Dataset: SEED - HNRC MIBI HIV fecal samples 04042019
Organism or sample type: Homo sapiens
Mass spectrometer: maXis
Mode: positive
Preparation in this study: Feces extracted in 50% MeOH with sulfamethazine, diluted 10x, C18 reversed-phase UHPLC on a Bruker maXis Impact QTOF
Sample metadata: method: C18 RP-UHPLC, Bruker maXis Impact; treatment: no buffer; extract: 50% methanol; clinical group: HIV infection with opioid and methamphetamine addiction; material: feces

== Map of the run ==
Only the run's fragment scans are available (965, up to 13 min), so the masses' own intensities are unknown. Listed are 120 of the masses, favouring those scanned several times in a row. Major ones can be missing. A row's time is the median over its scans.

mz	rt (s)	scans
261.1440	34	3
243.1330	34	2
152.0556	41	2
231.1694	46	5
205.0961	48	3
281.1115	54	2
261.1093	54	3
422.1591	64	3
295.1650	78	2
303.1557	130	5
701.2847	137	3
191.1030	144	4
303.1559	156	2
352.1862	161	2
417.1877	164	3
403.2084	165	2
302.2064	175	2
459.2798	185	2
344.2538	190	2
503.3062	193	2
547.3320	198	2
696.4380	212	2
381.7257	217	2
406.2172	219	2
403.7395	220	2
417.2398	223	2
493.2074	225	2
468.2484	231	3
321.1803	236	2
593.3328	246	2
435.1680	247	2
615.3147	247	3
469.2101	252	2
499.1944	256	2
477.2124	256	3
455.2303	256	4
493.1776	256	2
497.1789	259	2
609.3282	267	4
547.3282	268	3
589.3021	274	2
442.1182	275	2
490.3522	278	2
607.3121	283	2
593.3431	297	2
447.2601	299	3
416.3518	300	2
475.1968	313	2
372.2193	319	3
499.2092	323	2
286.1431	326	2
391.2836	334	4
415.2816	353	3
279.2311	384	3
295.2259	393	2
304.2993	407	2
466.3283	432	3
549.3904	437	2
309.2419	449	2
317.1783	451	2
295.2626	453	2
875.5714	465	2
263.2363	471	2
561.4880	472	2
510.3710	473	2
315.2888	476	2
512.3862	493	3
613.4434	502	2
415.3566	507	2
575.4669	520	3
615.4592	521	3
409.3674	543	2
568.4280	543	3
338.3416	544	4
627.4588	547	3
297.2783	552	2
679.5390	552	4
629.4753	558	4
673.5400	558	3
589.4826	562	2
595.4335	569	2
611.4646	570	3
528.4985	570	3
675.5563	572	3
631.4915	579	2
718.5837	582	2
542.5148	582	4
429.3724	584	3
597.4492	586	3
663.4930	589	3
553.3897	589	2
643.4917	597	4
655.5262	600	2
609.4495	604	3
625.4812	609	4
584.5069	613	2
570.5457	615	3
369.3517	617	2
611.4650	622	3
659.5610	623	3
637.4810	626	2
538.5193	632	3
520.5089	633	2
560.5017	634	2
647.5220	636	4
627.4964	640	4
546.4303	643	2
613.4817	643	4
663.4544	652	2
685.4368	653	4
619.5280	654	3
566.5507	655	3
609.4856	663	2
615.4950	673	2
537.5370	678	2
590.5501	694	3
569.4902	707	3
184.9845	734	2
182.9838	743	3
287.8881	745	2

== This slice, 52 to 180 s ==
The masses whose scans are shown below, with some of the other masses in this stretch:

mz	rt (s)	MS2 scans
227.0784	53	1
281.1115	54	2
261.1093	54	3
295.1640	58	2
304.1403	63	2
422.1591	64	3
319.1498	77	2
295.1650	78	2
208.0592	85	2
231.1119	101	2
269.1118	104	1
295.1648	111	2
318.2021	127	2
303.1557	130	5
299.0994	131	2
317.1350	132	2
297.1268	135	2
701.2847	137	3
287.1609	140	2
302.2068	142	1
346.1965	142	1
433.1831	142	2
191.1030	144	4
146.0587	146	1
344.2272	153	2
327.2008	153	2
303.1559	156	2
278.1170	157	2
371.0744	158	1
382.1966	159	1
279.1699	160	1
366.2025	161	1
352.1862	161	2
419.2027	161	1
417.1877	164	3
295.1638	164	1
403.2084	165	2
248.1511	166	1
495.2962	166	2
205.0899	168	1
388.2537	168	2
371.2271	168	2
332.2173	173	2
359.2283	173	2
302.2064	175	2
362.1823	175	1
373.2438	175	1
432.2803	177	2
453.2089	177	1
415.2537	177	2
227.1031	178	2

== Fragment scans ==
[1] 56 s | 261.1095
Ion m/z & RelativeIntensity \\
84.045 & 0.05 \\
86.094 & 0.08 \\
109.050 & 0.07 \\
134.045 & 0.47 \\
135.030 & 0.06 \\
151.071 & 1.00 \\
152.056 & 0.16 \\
C11H13N6O2+; most likely C11H12N6O2 as [M+H]+. No structure assigned.
Structure candidates for C11H12N6O2 [M+H]+, most likely first: Nc1nc(N)c2ncn(C3C=CC(C(=O)O)C3)c2n1 (in silico) 19%; something else 81%
Assigned peaks: 109.050 = C4H5N4+; 134.045 = C5H4N5+; 152.056 = C7H8N2O2+•

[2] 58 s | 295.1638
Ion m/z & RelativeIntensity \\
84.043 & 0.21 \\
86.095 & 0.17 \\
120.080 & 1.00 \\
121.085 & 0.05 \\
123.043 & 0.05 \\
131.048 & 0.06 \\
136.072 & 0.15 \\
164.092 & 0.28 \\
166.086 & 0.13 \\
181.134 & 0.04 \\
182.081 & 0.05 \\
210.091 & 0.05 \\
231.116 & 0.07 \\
Composition C15H23N2O4+; not identified further. Class: Carboxylic acids and derivatives. A better scan would help confirm this.
Assigned peaks: 84.043 = C4H6NO+; 86.095 = C5H12N+; 120.080 = C8H10N+; 123.043 = C7H7O2+; 131.048 = C9H7O+; 164.092 = C9H12N2O+•; 166.086 = C9H12NO2+

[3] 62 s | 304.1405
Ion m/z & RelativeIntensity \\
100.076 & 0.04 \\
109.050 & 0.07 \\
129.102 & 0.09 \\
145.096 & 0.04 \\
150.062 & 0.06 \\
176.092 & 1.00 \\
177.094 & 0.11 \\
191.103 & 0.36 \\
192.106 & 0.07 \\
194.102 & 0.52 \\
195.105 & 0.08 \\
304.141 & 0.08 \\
Formula candidates: C14H18N5O3+, score 0.30. By mass alone: 129.102 C6H13N2O+.

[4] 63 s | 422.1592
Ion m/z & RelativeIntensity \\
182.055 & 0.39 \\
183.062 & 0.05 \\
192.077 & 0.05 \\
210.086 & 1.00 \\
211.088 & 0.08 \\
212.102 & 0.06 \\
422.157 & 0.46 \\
C19H25ClN5O4+; most likely C19H24ClN5O4 as [M+H]+. No structure assigned. Class: Diazinanes.
Structure candidates for C19H24ClN5O4 [M+H]+, most likely first: O=c1n(CCCN2CCN(c3ccc(O)c(Cl)c3)CC2)nc2n1C=CC(O)C2O 50%; something else 50%
Assigned peaks: 182.055 = C7H8N3O3+; 192.077 = C8H15ClNO2+; 422.157 = C19H25ClN5O4+ (precursor)

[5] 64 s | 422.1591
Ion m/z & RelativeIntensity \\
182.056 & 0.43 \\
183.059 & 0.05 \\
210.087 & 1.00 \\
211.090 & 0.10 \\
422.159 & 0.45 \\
Tentatively O=c1n(CCCN2CCN(c3ccc(O)c(Cl)c3)CC2)nc2n1C=CC(O)C2O (C19H24ClN5O4, [M+H]+). Class: Diazinanes.
Structure candidates for C19H24ClN5O4 [M+H]+, most likely first: O=c1n(CCCN2CCN(c3ccc(O)c(Cl)c3)CC2)nc2n1C=CC(O)C2O 50%; something else 50%
Assigned peaks: 182.056 = C6H13ClNO3+; 210.087 = C8H17ClNO3+; 422.159 = C19H25ClN5O4+ (precursor)

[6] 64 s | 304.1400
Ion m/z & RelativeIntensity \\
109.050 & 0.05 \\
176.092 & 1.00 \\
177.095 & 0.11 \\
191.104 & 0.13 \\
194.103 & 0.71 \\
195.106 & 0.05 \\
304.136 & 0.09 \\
No annotation.

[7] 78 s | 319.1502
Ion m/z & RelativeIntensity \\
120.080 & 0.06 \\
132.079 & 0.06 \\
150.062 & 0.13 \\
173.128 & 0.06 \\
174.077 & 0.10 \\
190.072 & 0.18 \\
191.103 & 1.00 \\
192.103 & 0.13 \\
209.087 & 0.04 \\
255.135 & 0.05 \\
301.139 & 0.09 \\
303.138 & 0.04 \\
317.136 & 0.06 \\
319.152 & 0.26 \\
By mass alone: 132.079 C9H10N+, 120.080 C8H10N+.

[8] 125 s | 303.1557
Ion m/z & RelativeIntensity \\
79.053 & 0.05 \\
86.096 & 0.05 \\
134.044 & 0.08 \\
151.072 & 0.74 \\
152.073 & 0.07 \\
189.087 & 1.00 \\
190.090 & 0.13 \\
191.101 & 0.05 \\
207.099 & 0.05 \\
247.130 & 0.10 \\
C14H19N6O2+; most likely C14H18N6O2 as [M+H]+. No structure assigned. Class: Nucleoside and nucleotide analogues.
Assigned peaks: 79.053 = C6H7+; 86.096 = C5H12N+; 134.044 = C5H4N5+; 189.087 = C8H9N6+

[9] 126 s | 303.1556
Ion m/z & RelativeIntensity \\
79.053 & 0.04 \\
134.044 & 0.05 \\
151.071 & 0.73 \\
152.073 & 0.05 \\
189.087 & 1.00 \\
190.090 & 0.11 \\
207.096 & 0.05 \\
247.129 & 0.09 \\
C14H19N6O2+; most likely C14H18N6O2 as [M+H]+. No structure assigned. Class: Nucleoside and nucleotide analogues.
Assigned peaks: 134.044 = C5H4N5+; 189.087 = C8H9N6+; 207.096 = C8H11N6O+ loss of C6H8O; 247.129 = C11H15N6O+ loss of C3H4O

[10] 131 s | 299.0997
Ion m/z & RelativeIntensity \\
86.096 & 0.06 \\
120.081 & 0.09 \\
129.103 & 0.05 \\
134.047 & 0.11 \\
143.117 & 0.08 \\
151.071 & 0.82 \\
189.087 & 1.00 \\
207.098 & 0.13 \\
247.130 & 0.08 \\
Formula candidates: C14H14F3N2O2+, score 0.26. By mass alone: 143.117 C7H15N2O+, 86.096 C5H12N+.

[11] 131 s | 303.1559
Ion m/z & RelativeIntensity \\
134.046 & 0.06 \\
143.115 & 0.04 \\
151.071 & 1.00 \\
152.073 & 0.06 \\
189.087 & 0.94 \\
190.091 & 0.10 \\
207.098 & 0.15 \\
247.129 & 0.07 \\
C14H19N6O2+; most likely C14H18N6O2 as [M+H]+. No structure assigned. Class: Nucleoside and nucleotide analogues.
Assigned peaks: 189.087 = C8H9N6+; 207.098 = C8H11N6O+ loss of C6H8O

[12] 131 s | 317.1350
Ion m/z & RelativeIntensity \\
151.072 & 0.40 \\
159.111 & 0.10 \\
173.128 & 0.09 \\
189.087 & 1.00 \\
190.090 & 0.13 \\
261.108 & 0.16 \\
Not annotated.

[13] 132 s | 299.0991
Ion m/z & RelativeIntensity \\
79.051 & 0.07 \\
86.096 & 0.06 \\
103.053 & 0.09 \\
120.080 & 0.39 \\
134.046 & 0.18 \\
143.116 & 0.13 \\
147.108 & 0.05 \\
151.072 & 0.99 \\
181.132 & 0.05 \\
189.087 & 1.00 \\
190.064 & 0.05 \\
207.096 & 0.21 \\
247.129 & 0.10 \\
Formula candidates: C14H14F3N2O2+, score 0.08. By mass alone: 120.080 C8H10N+, 103.053 C8H7+, 86.096 C5H12N+. Commonly read as 120.080 (phenylalanine immonium), though other structures fit.

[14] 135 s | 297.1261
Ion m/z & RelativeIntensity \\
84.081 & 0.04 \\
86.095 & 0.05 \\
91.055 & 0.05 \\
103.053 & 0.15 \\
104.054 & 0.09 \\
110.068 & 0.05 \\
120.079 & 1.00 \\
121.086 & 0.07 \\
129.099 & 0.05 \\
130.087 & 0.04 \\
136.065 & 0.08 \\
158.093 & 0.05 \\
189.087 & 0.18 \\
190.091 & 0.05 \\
[M+H]+ of C14H20N2O3S; a weak lead is H-Phe-Met-OH, CSCCC(NC(=O)C(N)Cc1ccccc1)C(=O)O or something close to it.
Assigned peaks: 84.081 = C5H10N+; 86.095 = C5H12N+; 103.053 = C8H7+; 120.079 = C8H10N+

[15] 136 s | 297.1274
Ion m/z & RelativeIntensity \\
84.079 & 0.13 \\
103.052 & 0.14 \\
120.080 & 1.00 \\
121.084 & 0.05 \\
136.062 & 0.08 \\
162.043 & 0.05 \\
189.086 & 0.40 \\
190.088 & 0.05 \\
[M+H]+ of C14H20N2O3S; a weak lead is H-Phe-Met-OH, CSCCC(NC(=O)C(N)Cc1ccccc1)C(=O)O or something close to it. A better scan would help confirm this.
Structure candidates for C14H20N2O3S [M+H]+, most likely first: H-Phe-Met-OH, CSCCC(NC(=O)C(N)Cc1ccccc1)C(=O)O 36%; something else 64%
Assigned peaks: 120.080 = C8H10N+

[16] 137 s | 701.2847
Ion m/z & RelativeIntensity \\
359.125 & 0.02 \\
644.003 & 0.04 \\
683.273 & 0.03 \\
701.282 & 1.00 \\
Tentative composition C27H50NaO19+. Another ion of the same compound would help confirm this.

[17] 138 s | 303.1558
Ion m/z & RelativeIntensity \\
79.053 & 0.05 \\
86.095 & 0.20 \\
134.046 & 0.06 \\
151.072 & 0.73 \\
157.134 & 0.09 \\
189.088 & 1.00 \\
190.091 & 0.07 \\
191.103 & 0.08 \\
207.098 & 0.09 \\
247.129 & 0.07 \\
C14H19N6O2+; most likely C14H18N6O2 as [M+H]+. No structure assigned. Class: Nucleoside and nucleotide analogues.
Assigned peaks: 79.053 = C6H7+; 86.095 = C5H12N+; 134.046 = C5H4N5+; 189.088 = C8H9N6+; 191.103 = C8H11N6+; 207.098 = C8H11N6O+ loss of C6H8O

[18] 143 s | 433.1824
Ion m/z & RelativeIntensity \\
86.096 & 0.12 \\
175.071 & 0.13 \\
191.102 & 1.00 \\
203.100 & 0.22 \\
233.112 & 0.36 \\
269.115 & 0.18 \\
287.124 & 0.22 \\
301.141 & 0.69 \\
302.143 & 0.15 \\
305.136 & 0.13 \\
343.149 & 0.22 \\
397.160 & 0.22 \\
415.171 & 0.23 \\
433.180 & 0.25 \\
Neutral losses: 2 H2O to 397.160, C6H10O4 to 287.124. By mass alone: 86.096 C5H12N+.

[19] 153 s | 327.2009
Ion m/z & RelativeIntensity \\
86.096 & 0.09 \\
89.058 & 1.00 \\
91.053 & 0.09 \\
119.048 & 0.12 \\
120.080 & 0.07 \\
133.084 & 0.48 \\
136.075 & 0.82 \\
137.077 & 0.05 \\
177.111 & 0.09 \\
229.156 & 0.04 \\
Likely heptaethylene glycol, OCCOCCOCCOCCOCCOCCOCCO (C14H30O8, [M+H]+). A better scan would help confirm this.
Structure candidates for C14H30O8 [M+H]+, most likely first: heptaethylene glycol, OCCOCCOCCOCCOCCOCCOCCO 78%; something else 22%
Assigned peaks: 89.058 = C4H9O2+; 91.053 = C7H7+; 119.048 = C8H7O+; 133.084 = C6H13O3+; 177.111 = C8H17O4+

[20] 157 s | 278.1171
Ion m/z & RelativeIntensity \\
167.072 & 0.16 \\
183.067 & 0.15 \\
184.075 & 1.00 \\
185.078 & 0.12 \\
Best formula C18H15NO2 as [M+H]+; not identified further.
Assigned peaks: 167.072 = C12H9N+•; 183.067 = C12H9NO+•; 184.075 = C12H10NO+ loss of C6H6O

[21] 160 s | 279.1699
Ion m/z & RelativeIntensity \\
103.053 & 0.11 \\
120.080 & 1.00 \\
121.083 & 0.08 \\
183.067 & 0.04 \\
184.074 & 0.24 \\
C15H23N2O3+; most likely C15H22N2O3 as [M+H]+. No structure assigned.
Structure candidates for C15H22N2O3 [M+H]+, most likely first: H-Phe-Leu-OH, CC(C)CC(NC(=O)C(N)Cc1ccccc1)C(=O)O 13%; H-Ile-Phe, CCC(C)C(N)C(=O)NC(Cc1ccccc1)C(=O)O 4%; Phenylalanylisoleucine, CCC(C)C(NC(=O)C(N)Cc1ccccc1)C(=O)O 4%; something else 79%
Assigned peaks: 103.053 = C8H7+; 120.080 = C8H10N+

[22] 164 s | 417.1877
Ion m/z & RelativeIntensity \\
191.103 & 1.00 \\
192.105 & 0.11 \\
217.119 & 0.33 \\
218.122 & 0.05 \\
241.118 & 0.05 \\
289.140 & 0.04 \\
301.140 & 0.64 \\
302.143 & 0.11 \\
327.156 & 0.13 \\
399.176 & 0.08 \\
Not annotated.

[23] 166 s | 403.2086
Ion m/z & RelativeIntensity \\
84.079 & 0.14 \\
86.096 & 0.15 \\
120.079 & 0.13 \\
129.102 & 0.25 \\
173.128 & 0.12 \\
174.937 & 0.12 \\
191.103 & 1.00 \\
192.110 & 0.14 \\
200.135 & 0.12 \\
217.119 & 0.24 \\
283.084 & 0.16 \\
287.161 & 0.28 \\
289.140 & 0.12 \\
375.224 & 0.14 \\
C19H27N6O4+; most likely C19H26N6O4 as [M+H]+. No structure assigned. A better scan would help confirm this.
Assigned peaks: 86.096 = C5H12N+; 120.079 = C8H10N+; 129.102 = C6H13N2O+; 173.128 = C8H17N2O2+; 191.103 = C8H11N6+; 217.119 = C14H17O2+

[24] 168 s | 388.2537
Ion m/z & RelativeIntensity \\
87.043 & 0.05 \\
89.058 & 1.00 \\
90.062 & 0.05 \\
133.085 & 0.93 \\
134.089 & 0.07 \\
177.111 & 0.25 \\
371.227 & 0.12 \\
Likely Octaethylene glycol, OCCOCCOCCOCCOCCOCCOCCOCCO (C16H34O9, [M+NH4]+). Class: Organooxygen compounds.
Structure candidates for C16H34O9 [M+NH4]+, most likely first: Octaethylene glycol, OCCOCCOCCOCCOCCOCCOCCOCCO 90%; something else 10%
Assigned peaks: 87.043 = C4H7O2+; 89.058 = C4H9O2+; 133.085 = C6H13O3+; 177.111 = C8H17O4+; 371.227 = C16H35O9+ loss of NH3

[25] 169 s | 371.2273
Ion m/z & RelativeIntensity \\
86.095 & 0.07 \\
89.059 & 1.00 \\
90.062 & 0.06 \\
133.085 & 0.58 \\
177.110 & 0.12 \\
Comes out with scan 24, and together they fit one molecule, C16H34O9, as [M+NH4]+ there and [M+H]+ here. Likely Octaethylene glycol, OCCOCCOCCOCCOCCOCCOCCOCCO (C16H34O9, [M+H]+). Class: Organooxygen compounds.
Structure candidates for C16H34O9 [M+H]+, most likely first: Octaethylene glycol, OCCOCCOCCOCCOCCOCCOCCOCCO 90%; something else 10%
Assigned peaks: 89.059 = C4H9O2+; 133.085 = C6H13O3+; 177.110 = C8H17O4+

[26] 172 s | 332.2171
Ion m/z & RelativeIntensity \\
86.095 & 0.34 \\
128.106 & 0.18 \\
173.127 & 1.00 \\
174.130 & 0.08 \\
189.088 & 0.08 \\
C15H30N3O5+; most likely C15H29N3O5 as [M+H]+. No structure assigned. Class: Carboxylic acids and derivatives.
Structure candidates for C15H29N3O5 [M+H]+, most likely first: Ser-Ile-Ile, CCC(C)C(NC(=O)C(NC(=O)C(N)CO)C(C)CC)C(=O)O 16%; Ser-Ile-Leu, CCC(C)C(NC(=O)C(N)CO)C(=O)NC(CC(C)C)C(=O)O 10%; Ser-Leu-Leu, CC(C)CC(NC(=O)C(CC(C)C)NC(=O)C(N)CO)C(=O)O 4%; Ser-Leu-Ile, CCC(C)C(NC(=O)C(CC(C)C)NC(=O)C(N)CO)C(=O)O 4%; something else 66%
Assigned peaks: 86.095 = C5H12N+; 128.106 = C7H14NO+; 173.127 = C8H17N2O2+

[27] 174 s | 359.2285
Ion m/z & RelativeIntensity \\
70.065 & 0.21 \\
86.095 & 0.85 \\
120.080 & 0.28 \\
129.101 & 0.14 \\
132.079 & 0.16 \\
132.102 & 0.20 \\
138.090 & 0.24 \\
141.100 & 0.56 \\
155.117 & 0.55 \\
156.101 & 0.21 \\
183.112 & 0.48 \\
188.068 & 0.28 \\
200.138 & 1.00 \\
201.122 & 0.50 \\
[M+H]+ of C16H30N4O5; a weak lead is Asn-Ile-Leu, CCC(C)C(NC(=O)C(N)CC(N)=O)C(=O)NC(CC(C)C)C(=O)O or something close to it. Class: Polypeptides.
Assigned peaks: 70.065 = C4H8N+; 86.095 = C5H12N+; 120.080 = C8H10N+; 129.101 = C6H13N2O+; 132.079 = C9H10N+; 138.090 = C8H12NO+; 141.100 = C7H13N2O+; 155.117 = C8H15N2O+; 156.101 = C8H14NO2+; 183.112 = C9H15N2O2+; 200.138 = C9H18N3O2+; 201.122 = C9H17N2O3+

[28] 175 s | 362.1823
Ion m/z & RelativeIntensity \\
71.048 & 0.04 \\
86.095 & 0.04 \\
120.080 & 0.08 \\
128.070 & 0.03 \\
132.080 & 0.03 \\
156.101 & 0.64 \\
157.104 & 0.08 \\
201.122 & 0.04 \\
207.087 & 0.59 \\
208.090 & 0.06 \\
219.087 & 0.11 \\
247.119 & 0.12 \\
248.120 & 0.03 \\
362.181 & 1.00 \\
C17H24N5O4+; most likely C17H23N5O4 as [M+H]+. No structure assigned.
Structure candidates for C17H23N5O4 [M+H]+, most likely first: COc1cc2c(N)nc(NCCCNC(=O)C3CCCO3)nc2cc1O 45%; COc1cc2nc(NCCCNC(=O)C3CCCO3)nc(N)c2cc1O (in silico) 4%; something else 51%
Assigned peaks: 71.048 = C4H7O+; 86.095 = C5H12N+; 120.080 = C8H10N+; 128.070 = C6H10NO2+; 132.080 = C9H10N+; 156.101 = C8H14NO2+; 201.122 = C9H17N2O3+; 207.087 = C9H11N4O2+; 219.087 = C10H11N4O2+; 247.119 = C14H17NO3+•; 362.181 = C17H24N5O4+ (precursor)

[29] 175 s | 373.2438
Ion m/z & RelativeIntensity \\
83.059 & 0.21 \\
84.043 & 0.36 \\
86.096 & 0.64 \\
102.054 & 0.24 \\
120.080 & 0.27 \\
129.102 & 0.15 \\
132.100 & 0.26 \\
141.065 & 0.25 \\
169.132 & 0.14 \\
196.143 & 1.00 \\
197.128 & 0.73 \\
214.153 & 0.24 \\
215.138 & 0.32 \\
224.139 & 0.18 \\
C17H33N4O5+; most likely C17H32N4O5 as [M+H]+. No structure assigned.
Assigned peaks: 83.059 = C4H7N2+; 84.043 = C4H6NO+; 86.096 = C5H12N+; 102.054 = C4H8NO2+; 120.080 = C8H10N+; 129.102 = C6H13N2O+; 132.100 = C6H14NO2+; 141.065 = C6H9N2O2+; 169.132 = C9H17N2O+; 196.143 = C10H18N3O+; 197.128 = C10H17N2O2+; 214.153 = C10H20N3O2+; 215.138 = C10H19N2O3+; 224.139 = C13H20O3+•

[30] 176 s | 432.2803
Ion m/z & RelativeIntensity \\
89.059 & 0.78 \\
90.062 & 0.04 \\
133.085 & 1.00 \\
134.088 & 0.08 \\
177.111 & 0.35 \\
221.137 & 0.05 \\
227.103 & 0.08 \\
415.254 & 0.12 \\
Likely Nonaethylene glycol, OCCOCCOCCOCCOCCOCCOCCOCCOCCO (C18H38O10, [M+NH4]+). Class: Organooxygen compounds.
Structure candidates for C18H38O10 [M+NH4]+, most likely first: Nonaethylene glycol, OCCOCCOCCOCCOCCOCCOCCOCCOCCO 87%; something else 13%
Assigned peaks: 89.059 = C4H9O2+; 133.085 = C6H13O3+; 177.111 = C8H17O4+; 221.137 = C10H21O5+

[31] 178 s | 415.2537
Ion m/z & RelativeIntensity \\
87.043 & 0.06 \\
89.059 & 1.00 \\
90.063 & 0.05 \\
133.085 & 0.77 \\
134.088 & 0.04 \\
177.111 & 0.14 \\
Comes out with scan 30, and together they fit one molecule, C18H38O10, as [M+NH4]+ there and [M+H]+ here. [M+H]+ of Nonaethylene glycol (C18H38O10); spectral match. O(CCOCCO)CCOCCOCCOCCOCCOCCOCCO. Belongs to Organic oxygen compounds > Organooxygen compounds.
Assigned peaks: 87.043 = C4H7O2+; 89.059 = C4H9O2+; 133.085 = C6H13O3+; 177.111 = C8H17O4+

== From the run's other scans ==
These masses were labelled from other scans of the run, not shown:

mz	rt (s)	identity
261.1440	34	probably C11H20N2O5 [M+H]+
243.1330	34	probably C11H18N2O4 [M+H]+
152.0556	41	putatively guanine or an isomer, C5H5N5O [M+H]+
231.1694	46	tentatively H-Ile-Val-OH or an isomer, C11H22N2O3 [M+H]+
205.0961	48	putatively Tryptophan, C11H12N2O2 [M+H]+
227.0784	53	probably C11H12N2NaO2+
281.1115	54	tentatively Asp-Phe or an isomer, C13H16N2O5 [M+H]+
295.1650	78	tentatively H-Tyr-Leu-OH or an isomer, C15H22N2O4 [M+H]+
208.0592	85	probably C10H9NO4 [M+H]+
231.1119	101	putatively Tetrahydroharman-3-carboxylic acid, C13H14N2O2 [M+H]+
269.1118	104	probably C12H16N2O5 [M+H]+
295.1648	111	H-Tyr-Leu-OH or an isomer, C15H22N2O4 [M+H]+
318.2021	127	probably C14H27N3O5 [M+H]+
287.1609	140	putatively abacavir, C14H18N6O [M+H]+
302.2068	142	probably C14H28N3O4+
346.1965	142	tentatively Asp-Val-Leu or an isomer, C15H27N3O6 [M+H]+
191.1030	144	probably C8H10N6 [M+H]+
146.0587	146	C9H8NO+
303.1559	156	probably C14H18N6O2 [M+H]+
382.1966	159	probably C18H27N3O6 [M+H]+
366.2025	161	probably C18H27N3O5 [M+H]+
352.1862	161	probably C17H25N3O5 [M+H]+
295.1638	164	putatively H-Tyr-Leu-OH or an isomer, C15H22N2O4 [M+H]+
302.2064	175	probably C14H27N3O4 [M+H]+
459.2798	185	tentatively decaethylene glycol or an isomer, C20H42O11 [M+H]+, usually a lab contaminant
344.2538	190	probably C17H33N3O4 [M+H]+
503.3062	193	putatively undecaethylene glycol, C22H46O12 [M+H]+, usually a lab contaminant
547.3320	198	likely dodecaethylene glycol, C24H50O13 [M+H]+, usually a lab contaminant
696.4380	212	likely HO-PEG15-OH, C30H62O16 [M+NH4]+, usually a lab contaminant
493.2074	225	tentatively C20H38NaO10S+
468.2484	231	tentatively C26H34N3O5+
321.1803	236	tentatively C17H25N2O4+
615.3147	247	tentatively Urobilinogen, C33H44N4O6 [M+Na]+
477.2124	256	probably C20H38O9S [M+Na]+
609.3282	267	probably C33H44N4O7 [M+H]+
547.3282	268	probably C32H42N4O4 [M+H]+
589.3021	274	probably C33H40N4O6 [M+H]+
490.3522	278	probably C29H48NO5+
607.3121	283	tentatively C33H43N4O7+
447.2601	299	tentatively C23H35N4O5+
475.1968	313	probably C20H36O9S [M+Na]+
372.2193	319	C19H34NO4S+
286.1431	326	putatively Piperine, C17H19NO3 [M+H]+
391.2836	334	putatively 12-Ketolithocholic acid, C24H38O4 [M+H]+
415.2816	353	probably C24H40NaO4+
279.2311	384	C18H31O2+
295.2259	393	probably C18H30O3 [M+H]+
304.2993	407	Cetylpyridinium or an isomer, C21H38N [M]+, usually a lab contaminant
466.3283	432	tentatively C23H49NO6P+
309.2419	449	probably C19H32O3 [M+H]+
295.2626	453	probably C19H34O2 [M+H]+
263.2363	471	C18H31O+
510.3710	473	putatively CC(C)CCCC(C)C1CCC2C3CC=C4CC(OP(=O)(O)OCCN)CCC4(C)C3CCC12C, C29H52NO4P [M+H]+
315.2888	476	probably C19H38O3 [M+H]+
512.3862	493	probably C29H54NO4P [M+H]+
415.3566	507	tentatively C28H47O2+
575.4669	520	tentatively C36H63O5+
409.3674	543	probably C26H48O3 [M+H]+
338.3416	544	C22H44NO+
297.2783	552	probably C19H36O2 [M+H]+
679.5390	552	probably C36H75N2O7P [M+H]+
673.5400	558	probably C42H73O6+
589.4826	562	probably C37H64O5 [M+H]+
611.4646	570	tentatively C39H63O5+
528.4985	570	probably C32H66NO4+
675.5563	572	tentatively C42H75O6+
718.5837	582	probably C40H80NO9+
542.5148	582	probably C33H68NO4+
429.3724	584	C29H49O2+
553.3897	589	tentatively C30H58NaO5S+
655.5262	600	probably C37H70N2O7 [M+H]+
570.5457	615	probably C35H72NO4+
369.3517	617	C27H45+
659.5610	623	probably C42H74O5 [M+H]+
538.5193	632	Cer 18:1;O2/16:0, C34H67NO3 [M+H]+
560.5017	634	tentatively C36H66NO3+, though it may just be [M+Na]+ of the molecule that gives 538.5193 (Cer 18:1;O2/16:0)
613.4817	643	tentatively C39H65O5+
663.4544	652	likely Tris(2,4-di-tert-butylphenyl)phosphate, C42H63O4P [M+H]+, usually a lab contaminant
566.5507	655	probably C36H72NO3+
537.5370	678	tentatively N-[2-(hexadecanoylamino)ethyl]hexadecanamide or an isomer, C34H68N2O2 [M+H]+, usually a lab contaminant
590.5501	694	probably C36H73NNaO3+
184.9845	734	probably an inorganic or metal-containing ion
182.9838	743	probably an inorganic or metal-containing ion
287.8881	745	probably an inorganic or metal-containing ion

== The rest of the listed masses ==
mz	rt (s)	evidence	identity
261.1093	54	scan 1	probably C11H12N6O2 [M+H]+
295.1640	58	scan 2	probably C15H23N2O4+
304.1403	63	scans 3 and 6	unknown
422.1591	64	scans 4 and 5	tentatively O=c1n(CCCN2CCN(c3ccc(O)c(Cl)c3)CC2)nc2n1C=CC(O)C2O, C19H24ClN5O4 [M+H]+
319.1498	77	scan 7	unknown
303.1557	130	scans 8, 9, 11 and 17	probably C14H18N6O2 [M+H]+
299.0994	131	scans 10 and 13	unknown
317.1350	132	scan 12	unknown
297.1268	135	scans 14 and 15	tentatively H-Phe-Met-OH or an isomer, C14H20N2O3S [M+H]+
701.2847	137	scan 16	tentatively C27H50NaO19+
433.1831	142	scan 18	unknown
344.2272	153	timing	probably [M+NH4]+ of the molecule that gives 327.2008 (likely heptaethylene glycol), usually a lab contaminant
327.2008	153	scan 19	likely heptaethylene glycol, C14H30O8 [M+H]+, usually a lab contaminant
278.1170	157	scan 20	probably C18H15NO2 [M+H]+
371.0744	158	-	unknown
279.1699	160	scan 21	probably C15H22N2O3 [M+H]+
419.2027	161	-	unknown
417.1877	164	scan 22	unknown
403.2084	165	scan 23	probably C19H26N6O4 [M+H]+
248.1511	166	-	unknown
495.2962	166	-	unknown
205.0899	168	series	likely an ethoxylated polymer, in a series 44.026 Da apart in neutral mass
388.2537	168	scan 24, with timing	probably [M+NH4]+ of the molecule that gives 371.2271 (likely Octaethylene glycol), usually a lab contaminant
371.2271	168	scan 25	likely Octaethylene glycol, C16H34O9 [M+H]+, usually a lab contaminant
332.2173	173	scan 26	probably C15H29N3O5 [M+H]+
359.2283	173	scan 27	tentatively Asn-Ile-Leu or an isomer, C16H30N4O5 [M+H]+
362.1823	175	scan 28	probably C17H23N5O4 [M+H]+
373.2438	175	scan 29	probably C17H32N4O5 [M+H]+
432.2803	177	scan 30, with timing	probably [M+NH4]+ of the molecule that gives 415.2537 (putatively Nonaethylene glycol), usually a lab contaminant
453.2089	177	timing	probably [M+K]+ of the molecule that gives 415.2537 (putatively Nonaethylene glycol), usually a lab contaminant
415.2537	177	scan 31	putatively Nonaethylene glycol, C18H38O10 [M+H]+, usually a lab contaminant
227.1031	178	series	likely an ethoxylated polymer, in a series 44.026 Da apart in neutral mass
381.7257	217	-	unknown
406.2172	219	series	likely an ethoxylated polymer, in a series 44.026 Da apart in neutral mass
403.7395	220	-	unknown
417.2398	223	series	likely an ethoxylated polymer, in a series 44.026 Da apart in neutral mass
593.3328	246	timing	probably [M+H]+ of the molecule that gives 615.3147 (tentatively Urobilinogen)
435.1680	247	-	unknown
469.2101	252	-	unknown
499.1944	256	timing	probably [M+2Na-H]+ of the molecule that gives 477.2124 (C20H38O9S)
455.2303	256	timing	probably [M+H]+ of the molecule that gives 477.2124 (C20H38O9S)
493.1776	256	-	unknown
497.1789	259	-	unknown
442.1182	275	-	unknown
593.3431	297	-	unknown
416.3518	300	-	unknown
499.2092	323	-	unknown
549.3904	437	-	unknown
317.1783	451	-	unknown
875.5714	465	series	likely an ethoxylated polymer, in a series 44.026 Da apart in neutral mass
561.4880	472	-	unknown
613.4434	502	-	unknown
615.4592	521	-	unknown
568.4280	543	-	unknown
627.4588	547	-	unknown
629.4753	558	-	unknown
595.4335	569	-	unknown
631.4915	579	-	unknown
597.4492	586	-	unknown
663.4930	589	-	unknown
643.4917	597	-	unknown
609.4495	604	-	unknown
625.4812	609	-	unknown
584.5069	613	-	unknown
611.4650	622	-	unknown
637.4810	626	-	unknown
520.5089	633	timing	probably [M+H-H2O]+ of the molecule that gives 538.5193 (Cer 18:1;O2/16:0)
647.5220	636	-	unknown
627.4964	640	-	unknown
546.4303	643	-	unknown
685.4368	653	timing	probably [M+Na]+ of the molecule that gives 663.4544 (likely Tris(2,4-di-tert-butylphenyl)phosphate), usually a lab contaminant
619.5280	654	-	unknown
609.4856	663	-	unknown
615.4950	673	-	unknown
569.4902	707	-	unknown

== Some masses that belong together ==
- At 153 s, 2 masses probably come from one molecule, likely heptaethylene glycol (C14H30O8), usually a lab contaminant: 327.2008 [M+H]+ and 344.2272 [M+NH4]+.
- At 168 s, 2 masses probably come from one molecule, likely Octaethylene glycol (C16H34O9), usually a lab contaminant: 371.2271 [M+H]+ and 388.2537 [M+NH4]+.
- At 177 s, 3 masses probably come from one molecule, putatively Nonaethylene glycol (C18H38O10), usually a lab contaminant: 415.2537 [M+H]+, 432.2803 [M+NH4]+ and 453.2089 [M+K]+.
- At 247 s, 2 masses probably come from one molecule, tentatively Urobilinogen (C33H44N4O6): 615.3147 [M+Na]+ and 593.3328 [M+H]+.
- At 256 s, 3 masses probably come from one molecule, C20H38O9S: 477.2124 [M+Na]+, 455.2303 [M+H]+ and 499.1944 [M+2Na-H]+.
- At 632 s, 2 masses probably come from one molecule, Cer 18:1;O2/16:0 (C34H67NO3): 538.5193 [M+H]+ and 520.5089 [M+H-H2O]+.
- At 652 s, 2 masses probably come from one molecule, likely Tris(2,4-di-tert-butylphenyl)phosphate (C42H63O4P), usually a lab contaminant: 663.4544 [M+H]+ and 685.4368 [M+Na]+.